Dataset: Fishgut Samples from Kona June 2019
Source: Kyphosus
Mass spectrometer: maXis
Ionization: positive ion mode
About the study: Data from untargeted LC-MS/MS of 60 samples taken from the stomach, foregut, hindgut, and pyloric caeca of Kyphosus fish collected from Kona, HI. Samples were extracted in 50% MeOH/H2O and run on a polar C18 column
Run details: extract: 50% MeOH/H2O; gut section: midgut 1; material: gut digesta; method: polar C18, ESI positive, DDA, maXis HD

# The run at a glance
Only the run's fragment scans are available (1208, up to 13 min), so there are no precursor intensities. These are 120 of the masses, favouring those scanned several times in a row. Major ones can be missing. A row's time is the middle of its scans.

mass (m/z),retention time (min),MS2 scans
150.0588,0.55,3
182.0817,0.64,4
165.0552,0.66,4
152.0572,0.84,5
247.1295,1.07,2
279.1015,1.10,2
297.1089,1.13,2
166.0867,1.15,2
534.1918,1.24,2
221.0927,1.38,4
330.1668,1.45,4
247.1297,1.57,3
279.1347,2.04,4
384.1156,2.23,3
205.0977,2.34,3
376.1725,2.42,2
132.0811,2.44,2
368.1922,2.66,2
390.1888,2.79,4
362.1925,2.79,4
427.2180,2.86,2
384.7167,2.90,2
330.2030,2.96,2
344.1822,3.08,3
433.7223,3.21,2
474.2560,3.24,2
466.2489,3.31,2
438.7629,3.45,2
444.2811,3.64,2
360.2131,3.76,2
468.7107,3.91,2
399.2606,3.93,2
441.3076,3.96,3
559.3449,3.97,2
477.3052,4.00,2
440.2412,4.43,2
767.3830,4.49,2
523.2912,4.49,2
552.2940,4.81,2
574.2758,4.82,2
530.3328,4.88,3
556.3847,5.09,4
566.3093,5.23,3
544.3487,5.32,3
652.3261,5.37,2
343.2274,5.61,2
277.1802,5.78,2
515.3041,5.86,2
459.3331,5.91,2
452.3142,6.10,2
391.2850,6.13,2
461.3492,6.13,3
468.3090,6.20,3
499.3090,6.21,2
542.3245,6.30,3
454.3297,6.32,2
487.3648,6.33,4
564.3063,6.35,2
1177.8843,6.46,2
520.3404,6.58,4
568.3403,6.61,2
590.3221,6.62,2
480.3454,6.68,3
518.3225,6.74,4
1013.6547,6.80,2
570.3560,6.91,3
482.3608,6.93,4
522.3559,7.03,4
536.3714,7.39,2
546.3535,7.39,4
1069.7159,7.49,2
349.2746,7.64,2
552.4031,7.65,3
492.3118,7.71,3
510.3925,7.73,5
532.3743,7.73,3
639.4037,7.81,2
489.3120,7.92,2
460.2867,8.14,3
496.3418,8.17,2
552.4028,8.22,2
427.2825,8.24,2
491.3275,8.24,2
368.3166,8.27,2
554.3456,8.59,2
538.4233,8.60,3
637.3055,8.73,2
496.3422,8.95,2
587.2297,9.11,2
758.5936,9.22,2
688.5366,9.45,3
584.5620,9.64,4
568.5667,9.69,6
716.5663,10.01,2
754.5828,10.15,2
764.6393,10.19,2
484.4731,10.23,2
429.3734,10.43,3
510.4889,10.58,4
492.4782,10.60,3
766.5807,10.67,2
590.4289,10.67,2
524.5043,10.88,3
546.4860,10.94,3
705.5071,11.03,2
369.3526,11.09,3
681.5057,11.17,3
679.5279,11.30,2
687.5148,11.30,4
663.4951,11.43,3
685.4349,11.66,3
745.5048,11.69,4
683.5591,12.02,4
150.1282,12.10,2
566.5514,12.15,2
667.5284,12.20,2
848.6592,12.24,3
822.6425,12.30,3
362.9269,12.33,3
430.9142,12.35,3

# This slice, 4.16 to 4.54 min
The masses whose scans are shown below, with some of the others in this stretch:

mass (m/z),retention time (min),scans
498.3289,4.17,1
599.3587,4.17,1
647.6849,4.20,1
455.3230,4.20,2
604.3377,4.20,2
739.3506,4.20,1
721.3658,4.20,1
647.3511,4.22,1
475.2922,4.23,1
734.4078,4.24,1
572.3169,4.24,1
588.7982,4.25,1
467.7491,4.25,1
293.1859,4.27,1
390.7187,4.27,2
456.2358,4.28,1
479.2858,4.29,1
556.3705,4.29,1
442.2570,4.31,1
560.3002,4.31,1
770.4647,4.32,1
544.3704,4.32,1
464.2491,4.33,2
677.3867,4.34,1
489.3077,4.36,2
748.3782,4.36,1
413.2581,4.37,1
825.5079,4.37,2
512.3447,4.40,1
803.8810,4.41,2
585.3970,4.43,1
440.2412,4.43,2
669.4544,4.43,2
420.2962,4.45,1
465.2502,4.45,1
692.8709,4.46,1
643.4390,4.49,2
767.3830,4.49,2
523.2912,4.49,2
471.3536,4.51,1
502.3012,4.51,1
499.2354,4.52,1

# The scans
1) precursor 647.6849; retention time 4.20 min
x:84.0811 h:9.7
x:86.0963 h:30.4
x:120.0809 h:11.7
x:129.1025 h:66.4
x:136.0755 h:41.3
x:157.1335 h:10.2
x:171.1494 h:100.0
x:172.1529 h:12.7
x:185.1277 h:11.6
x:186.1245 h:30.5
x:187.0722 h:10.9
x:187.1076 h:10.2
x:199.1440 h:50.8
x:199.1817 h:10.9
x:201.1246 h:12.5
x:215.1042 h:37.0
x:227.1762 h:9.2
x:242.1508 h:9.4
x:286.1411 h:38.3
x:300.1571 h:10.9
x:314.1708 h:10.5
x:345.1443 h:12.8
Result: Fragments with one fitting formula: 171.1494 C9H19N2O+, 129.1025 C6H13N2O+, 120.0809 C8H10N+, 86.0963 C5H12N+, 84.0811 C5H10N+. Formula: undetermined. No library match.

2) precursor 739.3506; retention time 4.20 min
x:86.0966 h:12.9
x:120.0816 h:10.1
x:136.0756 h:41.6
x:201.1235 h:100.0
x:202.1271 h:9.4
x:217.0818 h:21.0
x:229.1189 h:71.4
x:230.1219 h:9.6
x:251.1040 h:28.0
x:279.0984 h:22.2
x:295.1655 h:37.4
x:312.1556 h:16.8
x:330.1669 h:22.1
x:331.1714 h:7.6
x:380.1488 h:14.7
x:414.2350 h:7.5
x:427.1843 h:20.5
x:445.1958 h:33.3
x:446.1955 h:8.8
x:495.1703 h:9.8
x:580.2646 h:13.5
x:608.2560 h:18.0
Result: C33H51N6O13+; most likely C33H50N6O13 as [M+H]+. No structure assigned. Class: Polypeptides.
Peak formulas, by exact mass:
608.2560: C27H38N5O11+
495.1703: C16H27N6O12+
427.1843: C18H27N4O8+
330.1669: C14H24N3O6+
312.1556: C14H22N3O5+
295.1655: C15H23N2O4+
229.1189: C10H17N2O4+
217.0818: C8H13N2O5+
201.1235: C9H17N2O3+
136.0756: C8H10NO+
120.0816: C8H10N+
86.0966: C5H12N+

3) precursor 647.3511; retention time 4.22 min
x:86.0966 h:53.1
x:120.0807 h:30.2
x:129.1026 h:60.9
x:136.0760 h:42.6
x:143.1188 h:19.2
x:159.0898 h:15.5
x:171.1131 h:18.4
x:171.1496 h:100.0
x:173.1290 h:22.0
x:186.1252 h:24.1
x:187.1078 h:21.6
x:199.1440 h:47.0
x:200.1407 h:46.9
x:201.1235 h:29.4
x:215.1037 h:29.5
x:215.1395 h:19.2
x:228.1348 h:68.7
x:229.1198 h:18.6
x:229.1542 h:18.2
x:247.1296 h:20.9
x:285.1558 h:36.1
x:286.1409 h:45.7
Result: Fragments with one fitting formula: 173.1290 C8H17N2O2+, 171.1496 C9H19N2O+, 171.1131 C8H15N2O2+, 143.1188 C7H15N2O+, 136.0760 C8H10NO+, 129.1026 C6H13N2O+, 120.0807 C8H10N+, 86.0966 C5H12N+. Possible markers: 136.0760 (tyrosine immonium), 120.0807 (phenylalanine immonium), 86.0966 (leucine or isoleucine immonium). Ranked ion formulas (unconfirmed): C29H51N4O12+, score 0.08. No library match.

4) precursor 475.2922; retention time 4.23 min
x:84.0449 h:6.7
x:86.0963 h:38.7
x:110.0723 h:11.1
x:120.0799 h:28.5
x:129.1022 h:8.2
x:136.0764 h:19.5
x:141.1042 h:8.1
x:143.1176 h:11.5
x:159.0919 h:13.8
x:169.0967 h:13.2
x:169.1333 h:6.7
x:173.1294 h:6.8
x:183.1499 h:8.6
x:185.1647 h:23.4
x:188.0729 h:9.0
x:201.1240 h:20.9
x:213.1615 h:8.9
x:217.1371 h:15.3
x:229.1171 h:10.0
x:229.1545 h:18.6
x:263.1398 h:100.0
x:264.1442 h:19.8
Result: C25H39N4O5+; most likely C25H38N4O5 as [M+H]+. No structure assigned.
Peak formulas, by exact mass:
263.1398: C14H19N2O3+
229.1545: C11H21N2O3+
201.1240: C9H17N2O3+
185.1647: C10H21N2O+
183.1499: C10H19N2O+
173.1294: C8H17N2O2+
169.1333: C9H17N2O+
169.0967: C8H13N2O2+
159.0919: C10H11N2+
143.1176: C7H15N2O+
136.0764: C8H10NO+
129.1022: C6H13N2O+
110.0723: C5H8N3+
86.0963: C5H12N+
84.0449: C4H6NO+

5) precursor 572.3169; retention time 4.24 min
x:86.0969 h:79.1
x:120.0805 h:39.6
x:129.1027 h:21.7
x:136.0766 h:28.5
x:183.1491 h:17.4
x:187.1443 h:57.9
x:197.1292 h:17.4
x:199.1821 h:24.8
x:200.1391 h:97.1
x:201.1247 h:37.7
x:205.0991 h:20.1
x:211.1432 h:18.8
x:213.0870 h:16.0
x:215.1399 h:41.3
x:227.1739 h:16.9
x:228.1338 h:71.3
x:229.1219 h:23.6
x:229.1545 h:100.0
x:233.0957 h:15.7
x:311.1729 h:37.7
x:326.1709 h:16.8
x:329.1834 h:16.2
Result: Fragments with one fitting formula: 136.0766 C8H10NO+, 129.1027 C6H13N2O+, 120.0805 C8H10N+, 86.0969 C5H12N+. Possible markers: 136.0766 (tyrosine immonium), 120.0805 (phenylalanine immonium), 86.0969 (leucine or isoleucine immonium). Formula: undetermined. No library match.

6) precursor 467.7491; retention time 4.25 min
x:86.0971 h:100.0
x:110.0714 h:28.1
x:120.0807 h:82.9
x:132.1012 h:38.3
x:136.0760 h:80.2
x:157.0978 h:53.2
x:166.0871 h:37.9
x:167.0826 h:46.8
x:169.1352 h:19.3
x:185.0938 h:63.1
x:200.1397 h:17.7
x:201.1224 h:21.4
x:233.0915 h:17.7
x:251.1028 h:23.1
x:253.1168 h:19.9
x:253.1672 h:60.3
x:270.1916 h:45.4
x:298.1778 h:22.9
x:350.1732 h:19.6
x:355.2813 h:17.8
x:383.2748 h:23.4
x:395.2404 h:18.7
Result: Fragments with one fitting formula: 166.0871 C9H12NO2+, 157.0978 C7H13N2O2+, 136.0760 C8H10NO+, 120.0807 C8H10N+, 110.0714 C5H8N3+, 86.0971 C5H12N+. Possible markers: 136.0760 (tyrosine immonium), 120.0807 (phenylalanine immonium), 110.0714 (histidine immonium). Formula: undetermined. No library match.

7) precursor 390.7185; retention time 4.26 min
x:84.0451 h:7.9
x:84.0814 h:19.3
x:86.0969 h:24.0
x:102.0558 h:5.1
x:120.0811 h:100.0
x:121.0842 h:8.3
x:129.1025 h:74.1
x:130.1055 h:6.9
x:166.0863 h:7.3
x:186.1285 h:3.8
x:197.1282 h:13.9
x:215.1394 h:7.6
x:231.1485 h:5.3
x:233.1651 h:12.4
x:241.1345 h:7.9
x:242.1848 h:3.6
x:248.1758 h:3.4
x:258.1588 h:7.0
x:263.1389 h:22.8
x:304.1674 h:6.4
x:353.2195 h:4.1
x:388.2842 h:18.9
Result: Fragments with one fitting formula: 129.1025 C6H13N2O+, 120.0811 C8H10N+, 102.0558 C4H8NO2+, 86.0969 C5H12N+, 84.0814 C5H10N+, 84.0451 C4H6NO+. Possible markers: 120.0811 (phenylalanine immonium), 84.0814 (lysine or pipecolate immonium). Formula: undetermined. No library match.

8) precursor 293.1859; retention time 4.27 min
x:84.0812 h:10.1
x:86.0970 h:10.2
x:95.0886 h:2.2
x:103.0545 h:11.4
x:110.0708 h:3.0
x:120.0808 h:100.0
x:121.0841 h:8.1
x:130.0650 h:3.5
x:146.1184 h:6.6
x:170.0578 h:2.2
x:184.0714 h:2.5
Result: C16H25N2O3+; most likely C16H24N2O3 as [M+H]+. No structure assigned.
Structure candidates for C16H24N2O3 [M+H]+, most likely first:
COC(=O)C(CC(C)C)NC(=O)C(N)Cc1ccccc1 46%
COC(=O)C(Cc1ccccc1)NC(=O)C(N)CC(C)C 7%
CCC(C)C(NC(=O)C(N)Cc1ccccc1)C(=O)OC (in silico) 3%
other 44%
Peak formulas, by exact mass:
146.1184: C7H16NO2+
120.0808: C8H10N+
103.0545: C8H7+
86.0970: C5H12N+
84.0812: C5H10N+

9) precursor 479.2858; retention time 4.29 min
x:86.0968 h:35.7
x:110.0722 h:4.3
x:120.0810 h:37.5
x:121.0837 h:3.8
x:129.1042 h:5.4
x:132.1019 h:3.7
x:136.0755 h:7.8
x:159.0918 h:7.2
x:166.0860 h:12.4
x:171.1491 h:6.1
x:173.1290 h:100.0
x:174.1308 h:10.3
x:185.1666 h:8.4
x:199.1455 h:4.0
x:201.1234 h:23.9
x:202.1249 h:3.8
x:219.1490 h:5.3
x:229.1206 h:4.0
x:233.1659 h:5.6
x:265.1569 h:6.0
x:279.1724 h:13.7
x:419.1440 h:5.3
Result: C24H39N4O6+; most likely C24H38N4O6 as [M+H]+. No structure assigned.
Peak formulas, by exact mass:
233.1659: C14H21N2O+
219.1490: C13H19N2O+
201.1234: C9H17N2O3+
199.1455: C10H19N2O2+
173.1290: C8H17N2O2+
171.1491: C9H19N2O+
166.0860: C9H12NO2+
159.0918: C10H11N2+
136.0755: C8H10NO+
120.0810: C8H10N+
110.0722: C5H8N3+
86.0968: C5H12N+

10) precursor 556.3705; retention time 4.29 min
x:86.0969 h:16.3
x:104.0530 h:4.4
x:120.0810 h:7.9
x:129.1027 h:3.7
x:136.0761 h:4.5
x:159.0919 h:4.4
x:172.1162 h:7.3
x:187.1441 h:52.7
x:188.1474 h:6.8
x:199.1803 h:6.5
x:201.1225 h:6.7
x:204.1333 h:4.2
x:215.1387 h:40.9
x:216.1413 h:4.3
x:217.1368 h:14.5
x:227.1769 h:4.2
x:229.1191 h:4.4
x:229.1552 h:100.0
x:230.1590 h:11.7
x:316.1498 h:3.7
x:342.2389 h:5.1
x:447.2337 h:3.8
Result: C27H50N5O7+; most likely C27H49N5O7 as [M+H]+. No structure assigned. Class: Polypeptides.
Peak formulas, by exact mass:
342.2389: C17H32N3O4+
229.1552: C11H21N2O3+
229.1191: C10H17N2O4+
227.1769: C12H23N2O2+
215.1387: C10H19N2O3+
199.1803: C11H23N2O+
187.1441: C9H19N2O2+
159.0919: C10H11N2+
136.0761: C8H10NO+
120.0810: C8H10N+
86.0969: C5H12N+

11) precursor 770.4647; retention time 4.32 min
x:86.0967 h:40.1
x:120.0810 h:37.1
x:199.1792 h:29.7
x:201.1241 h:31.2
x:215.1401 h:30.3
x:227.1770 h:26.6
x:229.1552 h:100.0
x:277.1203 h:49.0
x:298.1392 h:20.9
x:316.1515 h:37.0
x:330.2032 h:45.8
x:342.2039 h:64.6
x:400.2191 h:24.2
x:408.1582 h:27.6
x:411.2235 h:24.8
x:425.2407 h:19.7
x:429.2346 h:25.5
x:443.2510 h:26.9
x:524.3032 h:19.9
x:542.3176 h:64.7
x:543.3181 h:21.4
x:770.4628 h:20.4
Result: Best ion formula, uncertain: C36H64N7O11+.
Peak formulas, by exact mass:
770.4628: C36H64N7O11+ (precursor)
524.3032: C20H42N7O9+
408.1582: C23H18N7O+
277.1203: C15H13N6+
229.1552: C11H21N2O3+
215.1401: C10H19N2O3+
201.1241: C9H17N2O3+
120.0810: C8H10N+
86.0967: C5H12N+

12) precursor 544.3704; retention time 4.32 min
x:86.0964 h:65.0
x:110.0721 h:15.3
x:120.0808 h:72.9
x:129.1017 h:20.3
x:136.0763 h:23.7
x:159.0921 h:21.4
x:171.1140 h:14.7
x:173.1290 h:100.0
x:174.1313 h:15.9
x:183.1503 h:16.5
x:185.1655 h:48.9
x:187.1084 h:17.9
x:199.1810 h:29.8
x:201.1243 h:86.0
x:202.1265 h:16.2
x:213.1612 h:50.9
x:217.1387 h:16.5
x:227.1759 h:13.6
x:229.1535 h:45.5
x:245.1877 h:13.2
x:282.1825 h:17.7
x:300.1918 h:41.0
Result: Fragments with one fitting formula: 173.1290 C8H17N2O2+, 159.0921 C10H11N2+, 136.0763 C8H10NO+, 120.0808 C8H10N+, 86.0964 C5H12N+. Possible markers: 159.0921 (tryptophan immonium), 136.0763 (tyrosine immonium), 120.0808 (phenylalanine immonium). Formula: undetermined. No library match.

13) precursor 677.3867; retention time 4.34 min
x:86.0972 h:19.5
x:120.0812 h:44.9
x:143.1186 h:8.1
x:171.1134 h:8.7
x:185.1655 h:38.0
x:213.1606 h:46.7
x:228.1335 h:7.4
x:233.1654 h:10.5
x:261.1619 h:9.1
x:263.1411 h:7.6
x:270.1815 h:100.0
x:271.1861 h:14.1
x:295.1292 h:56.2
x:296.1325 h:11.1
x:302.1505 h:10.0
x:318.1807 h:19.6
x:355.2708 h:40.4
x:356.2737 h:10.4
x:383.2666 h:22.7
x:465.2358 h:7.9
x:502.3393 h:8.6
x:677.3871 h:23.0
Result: C33H53N6O9+; most likely C33H52N6O9 as [M+H]+. No structure assigned.
Peak formulas, by exact mass:
677.3871: C33H53N6O9+ (precursor)
465.2358: C22H33N4O7+
383.2666: C19H35N4O4+
355.2708: C18H35N4O3+
302.1505: C16H20N3O3+
295.1292: C14H19N2O5+
270.1815: C13H24N3O3+
233.1654: C14H21N2O+
213.1606: C11H21N2O2+
185.1655: C10H21N2O+
171.1134: C8H15N2O2+
143.1186: C7H15N2O+
120.0812: C8H10N+
86.0972: C5H12N+

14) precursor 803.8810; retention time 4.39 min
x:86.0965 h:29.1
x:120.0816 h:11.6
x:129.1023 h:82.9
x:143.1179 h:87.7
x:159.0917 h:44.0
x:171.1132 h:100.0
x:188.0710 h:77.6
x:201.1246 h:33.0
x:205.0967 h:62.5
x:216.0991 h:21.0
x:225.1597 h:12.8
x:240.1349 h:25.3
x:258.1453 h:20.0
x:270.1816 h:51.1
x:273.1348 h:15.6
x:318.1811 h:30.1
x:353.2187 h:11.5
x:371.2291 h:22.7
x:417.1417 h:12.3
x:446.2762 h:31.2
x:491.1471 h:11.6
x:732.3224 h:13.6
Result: Fragments with one fitting formula: 171.1132 C8H15N2O2+, 159.0917 C10H11N2+, 129.1023 C6H13N2O+, 120.0816 C8H10N+, 86.0965 C5H12N+. Possible markers: 159.0917 (tryptophan immonium), 86.0965 (leucine or isoleucine immonium). Formula: undetermined. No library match.

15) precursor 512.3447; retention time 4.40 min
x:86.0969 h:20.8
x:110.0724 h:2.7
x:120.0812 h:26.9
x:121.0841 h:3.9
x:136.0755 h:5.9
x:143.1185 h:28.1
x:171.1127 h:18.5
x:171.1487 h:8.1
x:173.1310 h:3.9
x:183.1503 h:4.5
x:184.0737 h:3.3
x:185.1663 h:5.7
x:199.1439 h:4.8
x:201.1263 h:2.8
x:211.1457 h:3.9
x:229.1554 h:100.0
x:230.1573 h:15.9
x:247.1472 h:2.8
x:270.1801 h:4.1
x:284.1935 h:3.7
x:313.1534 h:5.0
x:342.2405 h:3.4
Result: C25H46N5O6+; most likely C25H45N5O6 as [M+H]+. No structure assigned. Class: Polypeptides.
Peak formulas, by exact mass:
229.1554: C11H21N2O3+
199.1439: C10H19N2O2+
183.1503: C10H19N2O+
171.1487: C9H19N2O+
171.1127: C8H15N2O2+
143.1185: C7H15N2O+
136.0755: C8H10NO+
120.0812: C8H10N+
86.0969: C5H12N+

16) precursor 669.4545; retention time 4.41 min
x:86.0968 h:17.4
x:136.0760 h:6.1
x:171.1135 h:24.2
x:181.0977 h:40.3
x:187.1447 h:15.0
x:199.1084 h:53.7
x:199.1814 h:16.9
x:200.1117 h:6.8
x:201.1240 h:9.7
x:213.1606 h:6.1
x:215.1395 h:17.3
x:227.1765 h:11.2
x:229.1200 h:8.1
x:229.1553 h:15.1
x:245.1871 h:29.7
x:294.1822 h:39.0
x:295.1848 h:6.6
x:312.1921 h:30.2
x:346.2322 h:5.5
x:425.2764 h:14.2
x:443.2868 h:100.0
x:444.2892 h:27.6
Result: C33H61N6O8+; most likely C33H60N6O8 as [M+H]+. No structure assigned.
Peak formulas, by exact mass:
443.2868: C21H39N4O6+
425.2764: C21H37N4O5+
312.1921: C15H26N3O4+
294.1822: C15H24N3O3+
245.1871: C12H25N2O3+
229.1553: C11H21N2O3+
229.1200: C11H13N6+
227.1765: C12H23N2O2+
215.1395: C10H19N2O3+
213.1606: C11H21N2O2+
201.1240: C9H17N2O3+
199.1814: C11H23N2O+
199.1084: C9H15N2O3+
187.1447: C9H19N2O2+
181.0977: C9H13N2O2+
171.1135: C8H15N2O2+
136.0760: C8H10NO+
86.0968: C5H12N+

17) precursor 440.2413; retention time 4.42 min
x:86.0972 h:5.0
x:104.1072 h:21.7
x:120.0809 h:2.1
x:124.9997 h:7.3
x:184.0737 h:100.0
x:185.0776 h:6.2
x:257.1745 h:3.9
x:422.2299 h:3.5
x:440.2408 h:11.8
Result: Tentatively the lipid PC 11:0 (C19H38NO8P, [M+H]+).
Peak formulas, by exact mass:
440.2408: C19H39NO8P+ (precursor)
184.0737: C5H15NO4P+
124.9997: C2H6O4P+
104.1072: C5H14NO+
86.0972: C5H12N+

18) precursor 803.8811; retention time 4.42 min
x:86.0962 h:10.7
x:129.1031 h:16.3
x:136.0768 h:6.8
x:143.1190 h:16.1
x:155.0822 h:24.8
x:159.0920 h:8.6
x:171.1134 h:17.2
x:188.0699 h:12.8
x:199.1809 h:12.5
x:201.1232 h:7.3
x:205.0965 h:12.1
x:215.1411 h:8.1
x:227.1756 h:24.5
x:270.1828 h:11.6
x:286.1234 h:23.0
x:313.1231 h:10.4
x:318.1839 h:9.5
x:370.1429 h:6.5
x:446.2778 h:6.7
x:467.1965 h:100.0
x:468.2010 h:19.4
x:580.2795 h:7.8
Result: Fragments with one fitting formula: 171.1134 C8H15N2O2+, 159.0920 C10H11N2+, 155.0822 C7H11N2O2+, 129.1031 C6H13N2O+, 86.0962 C5H12N+. Formula: undetermined. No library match.

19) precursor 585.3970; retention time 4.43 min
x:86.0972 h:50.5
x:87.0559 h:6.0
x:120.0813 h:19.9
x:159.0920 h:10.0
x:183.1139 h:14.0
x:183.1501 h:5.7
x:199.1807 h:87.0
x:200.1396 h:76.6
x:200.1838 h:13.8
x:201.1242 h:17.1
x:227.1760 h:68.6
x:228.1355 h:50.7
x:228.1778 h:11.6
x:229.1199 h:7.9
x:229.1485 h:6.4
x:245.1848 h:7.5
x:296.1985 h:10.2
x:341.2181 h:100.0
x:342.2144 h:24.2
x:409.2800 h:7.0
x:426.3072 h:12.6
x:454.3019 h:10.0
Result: C28H53N6O7+; most likely C28H52N6O7 as [M+H]+. No structure assigned.
Peak formulas, by exact mass:
454.3019: C22H40N5O5+
426.3072: C21H40N5O4+
342.2144: C15H28N5O4+
341.2181: C16H29N4O4+
296.1985: C15H26N3O3+
229.1199: C11H13N6+
228.1355: C10H18N3O3+
227.1760: C12H23N2O2+
201.1242: C9H17N2O3+
200.1396: C9H18N3O2+
199.1807: C11H23N2O+
183.1501: C10H19N2O+
183.1139: C9H15N2O2+
159.0920: C10H11N2+
120.0813: C8H10N+
87.0559: C3H7N2O+
86.0972: C5H12N+

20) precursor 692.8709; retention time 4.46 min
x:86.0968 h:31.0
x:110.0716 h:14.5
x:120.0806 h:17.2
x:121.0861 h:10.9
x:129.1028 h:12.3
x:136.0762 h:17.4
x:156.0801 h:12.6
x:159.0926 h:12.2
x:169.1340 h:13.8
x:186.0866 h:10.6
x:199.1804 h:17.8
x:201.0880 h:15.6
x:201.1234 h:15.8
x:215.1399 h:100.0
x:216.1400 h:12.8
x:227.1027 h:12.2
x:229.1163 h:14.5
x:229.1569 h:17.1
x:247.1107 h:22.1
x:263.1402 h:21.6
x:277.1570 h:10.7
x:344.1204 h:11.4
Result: Fragments with one fitting formula: 169.1340 C9H17N2O+, 159.0926 C10H11N2+, 136.0762 C8H10NO+, 129.1028 C6H13N2O+, 121.0861 C5H13O3+, 120.0806 C8H10N+, 110.0716 C5H8N3+, 86.0968 C5H12N+. Possible markers: 136.0762 (tyrosine immonium), 120.0806 (phenylalanine immonium), 86.0968 (leucine or isoleucine immonium). Formula: undetermined. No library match.

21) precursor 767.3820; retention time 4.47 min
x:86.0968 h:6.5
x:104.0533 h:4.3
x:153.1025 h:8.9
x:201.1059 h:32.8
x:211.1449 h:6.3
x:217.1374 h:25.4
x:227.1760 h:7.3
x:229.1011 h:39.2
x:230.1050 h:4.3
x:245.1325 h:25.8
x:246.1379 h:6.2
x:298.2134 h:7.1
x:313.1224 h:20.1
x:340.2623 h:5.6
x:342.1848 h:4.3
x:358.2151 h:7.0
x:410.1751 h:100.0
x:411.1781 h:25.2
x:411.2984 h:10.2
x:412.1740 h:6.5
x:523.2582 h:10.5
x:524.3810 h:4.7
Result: C36H59N6O8S2+; most likely C36H58N6O8S2 as [M+H]+. No structure assigned.
Peak formulas, by exact mass:
411.2984: C21H39N4O4+
298.2134: C15H28N3O3+
227.1760: C12H23N2O2+
217.1374: C10H21N2OS+
211.1449: C11H19N2O2+
201.1059: C9H17N2OS+
153.1025: C8H13N2O+
104.0533: C4H10NS+
86.0968: C5H12N+

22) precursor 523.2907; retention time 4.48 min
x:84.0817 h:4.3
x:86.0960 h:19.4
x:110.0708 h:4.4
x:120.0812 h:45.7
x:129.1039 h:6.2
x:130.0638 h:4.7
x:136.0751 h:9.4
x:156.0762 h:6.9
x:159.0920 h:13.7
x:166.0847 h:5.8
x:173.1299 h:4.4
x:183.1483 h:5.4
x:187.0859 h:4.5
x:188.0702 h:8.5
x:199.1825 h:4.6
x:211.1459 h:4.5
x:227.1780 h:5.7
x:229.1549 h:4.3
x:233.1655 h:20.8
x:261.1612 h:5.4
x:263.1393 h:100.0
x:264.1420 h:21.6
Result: Composition C29H39N4O5+; not identified further.
Peak formulas, by exact mass:
263.1393: C14H19N2O3+
261.1612: C15H21N2O2+
233.1655: C14H21N2O+
229.1549: C11H21N2O3+
188.0702: C11H10NO2+
159.0920: C10H11N2+
156.0762: C6H10N3O2+
136.0751: C8H10NO+
120.0812: C8H10N+
110.0708: C5H8N3+
86.0960: C5H12N+
84.0817: C5H10N+

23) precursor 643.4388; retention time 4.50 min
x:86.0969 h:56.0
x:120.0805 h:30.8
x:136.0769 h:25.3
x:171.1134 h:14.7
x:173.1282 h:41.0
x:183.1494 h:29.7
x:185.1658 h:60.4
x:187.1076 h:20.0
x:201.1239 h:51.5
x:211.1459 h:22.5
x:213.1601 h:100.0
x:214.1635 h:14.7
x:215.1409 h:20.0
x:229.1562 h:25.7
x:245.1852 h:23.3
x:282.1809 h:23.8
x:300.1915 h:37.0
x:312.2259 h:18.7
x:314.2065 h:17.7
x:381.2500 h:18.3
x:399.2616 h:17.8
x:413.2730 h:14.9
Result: C31H59N6O8+; most likely C31H58N6O8 as [M+H]+. No structure assigned.
Peak formulas, by exact mass:
413.2730: C15H37N6O7+
399.2616: C19H35N4O5+
314.2065: C13H26N6O3+•
312.2259: C11H30N5O5+
300.1915: C14H26N3O4+
282.1809: C14H24N3O3+
213.1601: C11H21N2O2+
201.1239: C9H17N2O3+
187.1076: C8H15N2O3+
185.1658: C10H21N2O+
183.1494: C10H19N2O+
173.1282: C8H17N2O2+
171.1134: C8H15N2O2+
136.0769: C8H10NO+
120.0805: C8H10N+
86.0969: C5H12N+

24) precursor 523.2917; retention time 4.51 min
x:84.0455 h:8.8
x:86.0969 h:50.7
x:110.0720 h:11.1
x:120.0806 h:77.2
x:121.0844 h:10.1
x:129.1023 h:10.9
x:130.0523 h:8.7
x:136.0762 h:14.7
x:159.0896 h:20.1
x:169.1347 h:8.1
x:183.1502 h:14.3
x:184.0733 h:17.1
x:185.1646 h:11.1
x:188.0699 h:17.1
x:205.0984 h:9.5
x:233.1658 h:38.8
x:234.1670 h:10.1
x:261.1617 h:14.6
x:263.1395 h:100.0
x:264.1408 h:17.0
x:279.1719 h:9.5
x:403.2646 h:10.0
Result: C29H39N4O5+; most likely C29H38N4O5 as [M+H]+. No structure assigned. This scan alone may not settle the call.
Structure candidates for C29H38N4O5 [M+H]+, most likely first:
CCC(C)C(NC(=O)C(N)Cc1ccccc1)C(=O)N1CCCC1C(=O)NC(Cc1ccccc1)C(=O)O (in silico) 9%
CC(C)CC(NC(=O)C(N)Cc1ccccc1)C(=O)N1CCCC1C(=O)NC(Cc1ccccc1)C(=O)O (in silico) 8%
other 83%
Peak formulas, by exact mass:
279.1719: C15H23N2O3+
263.1395: C14H19N2O3+
233.1658: C14H21N2O+
205.0984: C11H13N2O2+
188.0699: C9H8N4O+•
185.1646: C10H21N2O+
183.1502: C10H19N2O+
169.1347: C9H17N2O+
136.0762: C8H10NO+
129.1023: C6H13N2O+
120.0806: C8H10N+
110.0720: C5H8N3+
86.0969: C5H12N+
84.0455: C4H6NO+

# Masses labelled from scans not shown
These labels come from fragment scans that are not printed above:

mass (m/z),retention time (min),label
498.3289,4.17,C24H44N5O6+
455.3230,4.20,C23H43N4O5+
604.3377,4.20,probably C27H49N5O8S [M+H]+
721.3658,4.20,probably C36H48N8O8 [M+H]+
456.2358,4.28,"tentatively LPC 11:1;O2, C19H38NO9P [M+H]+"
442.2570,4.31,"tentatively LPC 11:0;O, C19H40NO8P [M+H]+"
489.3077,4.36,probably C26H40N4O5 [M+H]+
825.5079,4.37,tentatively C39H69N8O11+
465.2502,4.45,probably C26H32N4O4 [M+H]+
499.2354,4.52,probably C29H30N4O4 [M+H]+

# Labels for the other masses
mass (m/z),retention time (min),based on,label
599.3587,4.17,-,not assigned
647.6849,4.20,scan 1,not assigned
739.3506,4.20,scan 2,probably C33H50N6O13 [M+H]+
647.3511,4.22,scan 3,not assigned
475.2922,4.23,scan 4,probably C25H38N4O5 [M+H]+
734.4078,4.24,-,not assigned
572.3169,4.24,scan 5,not assigned
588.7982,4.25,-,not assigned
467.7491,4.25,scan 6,not assigned
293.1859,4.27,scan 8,probably C16H24N2O3 [M+H]+
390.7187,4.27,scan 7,not assigned
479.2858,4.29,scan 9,probably C24H38N4O6 [M+H]+
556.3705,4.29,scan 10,probably C27H49N5O7 [M+H]+
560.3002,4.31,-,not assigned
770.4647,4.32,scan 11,tentatively C36H64N7O11+
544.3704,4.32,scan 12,not assigned
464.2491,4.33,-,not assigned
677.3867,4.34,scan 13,probably C33H52N6O9 [M+H]+
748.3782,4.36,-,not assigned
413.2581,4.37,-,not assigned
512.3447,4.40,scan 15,probably C25H45N5O6 [M+H]+
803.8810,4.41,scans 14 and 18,not assigned
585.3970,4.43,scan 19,probably C28H52N6O7 [M+H]+
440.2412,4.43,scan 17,"tentatively PC 11:0, C19H38NO8P [M+H]+"
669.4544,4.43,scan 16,probably C33H60N6O8 [M+H]+
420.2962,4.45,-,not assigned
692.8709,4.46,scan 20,not assigned
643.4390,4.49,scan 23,probably C31H58N6O8 [M+H]+
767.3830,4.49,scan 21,probably C36H58N6O8S2 [M+H]+
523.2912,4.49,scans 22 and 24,probably C29H38N4O5 [M+H]+
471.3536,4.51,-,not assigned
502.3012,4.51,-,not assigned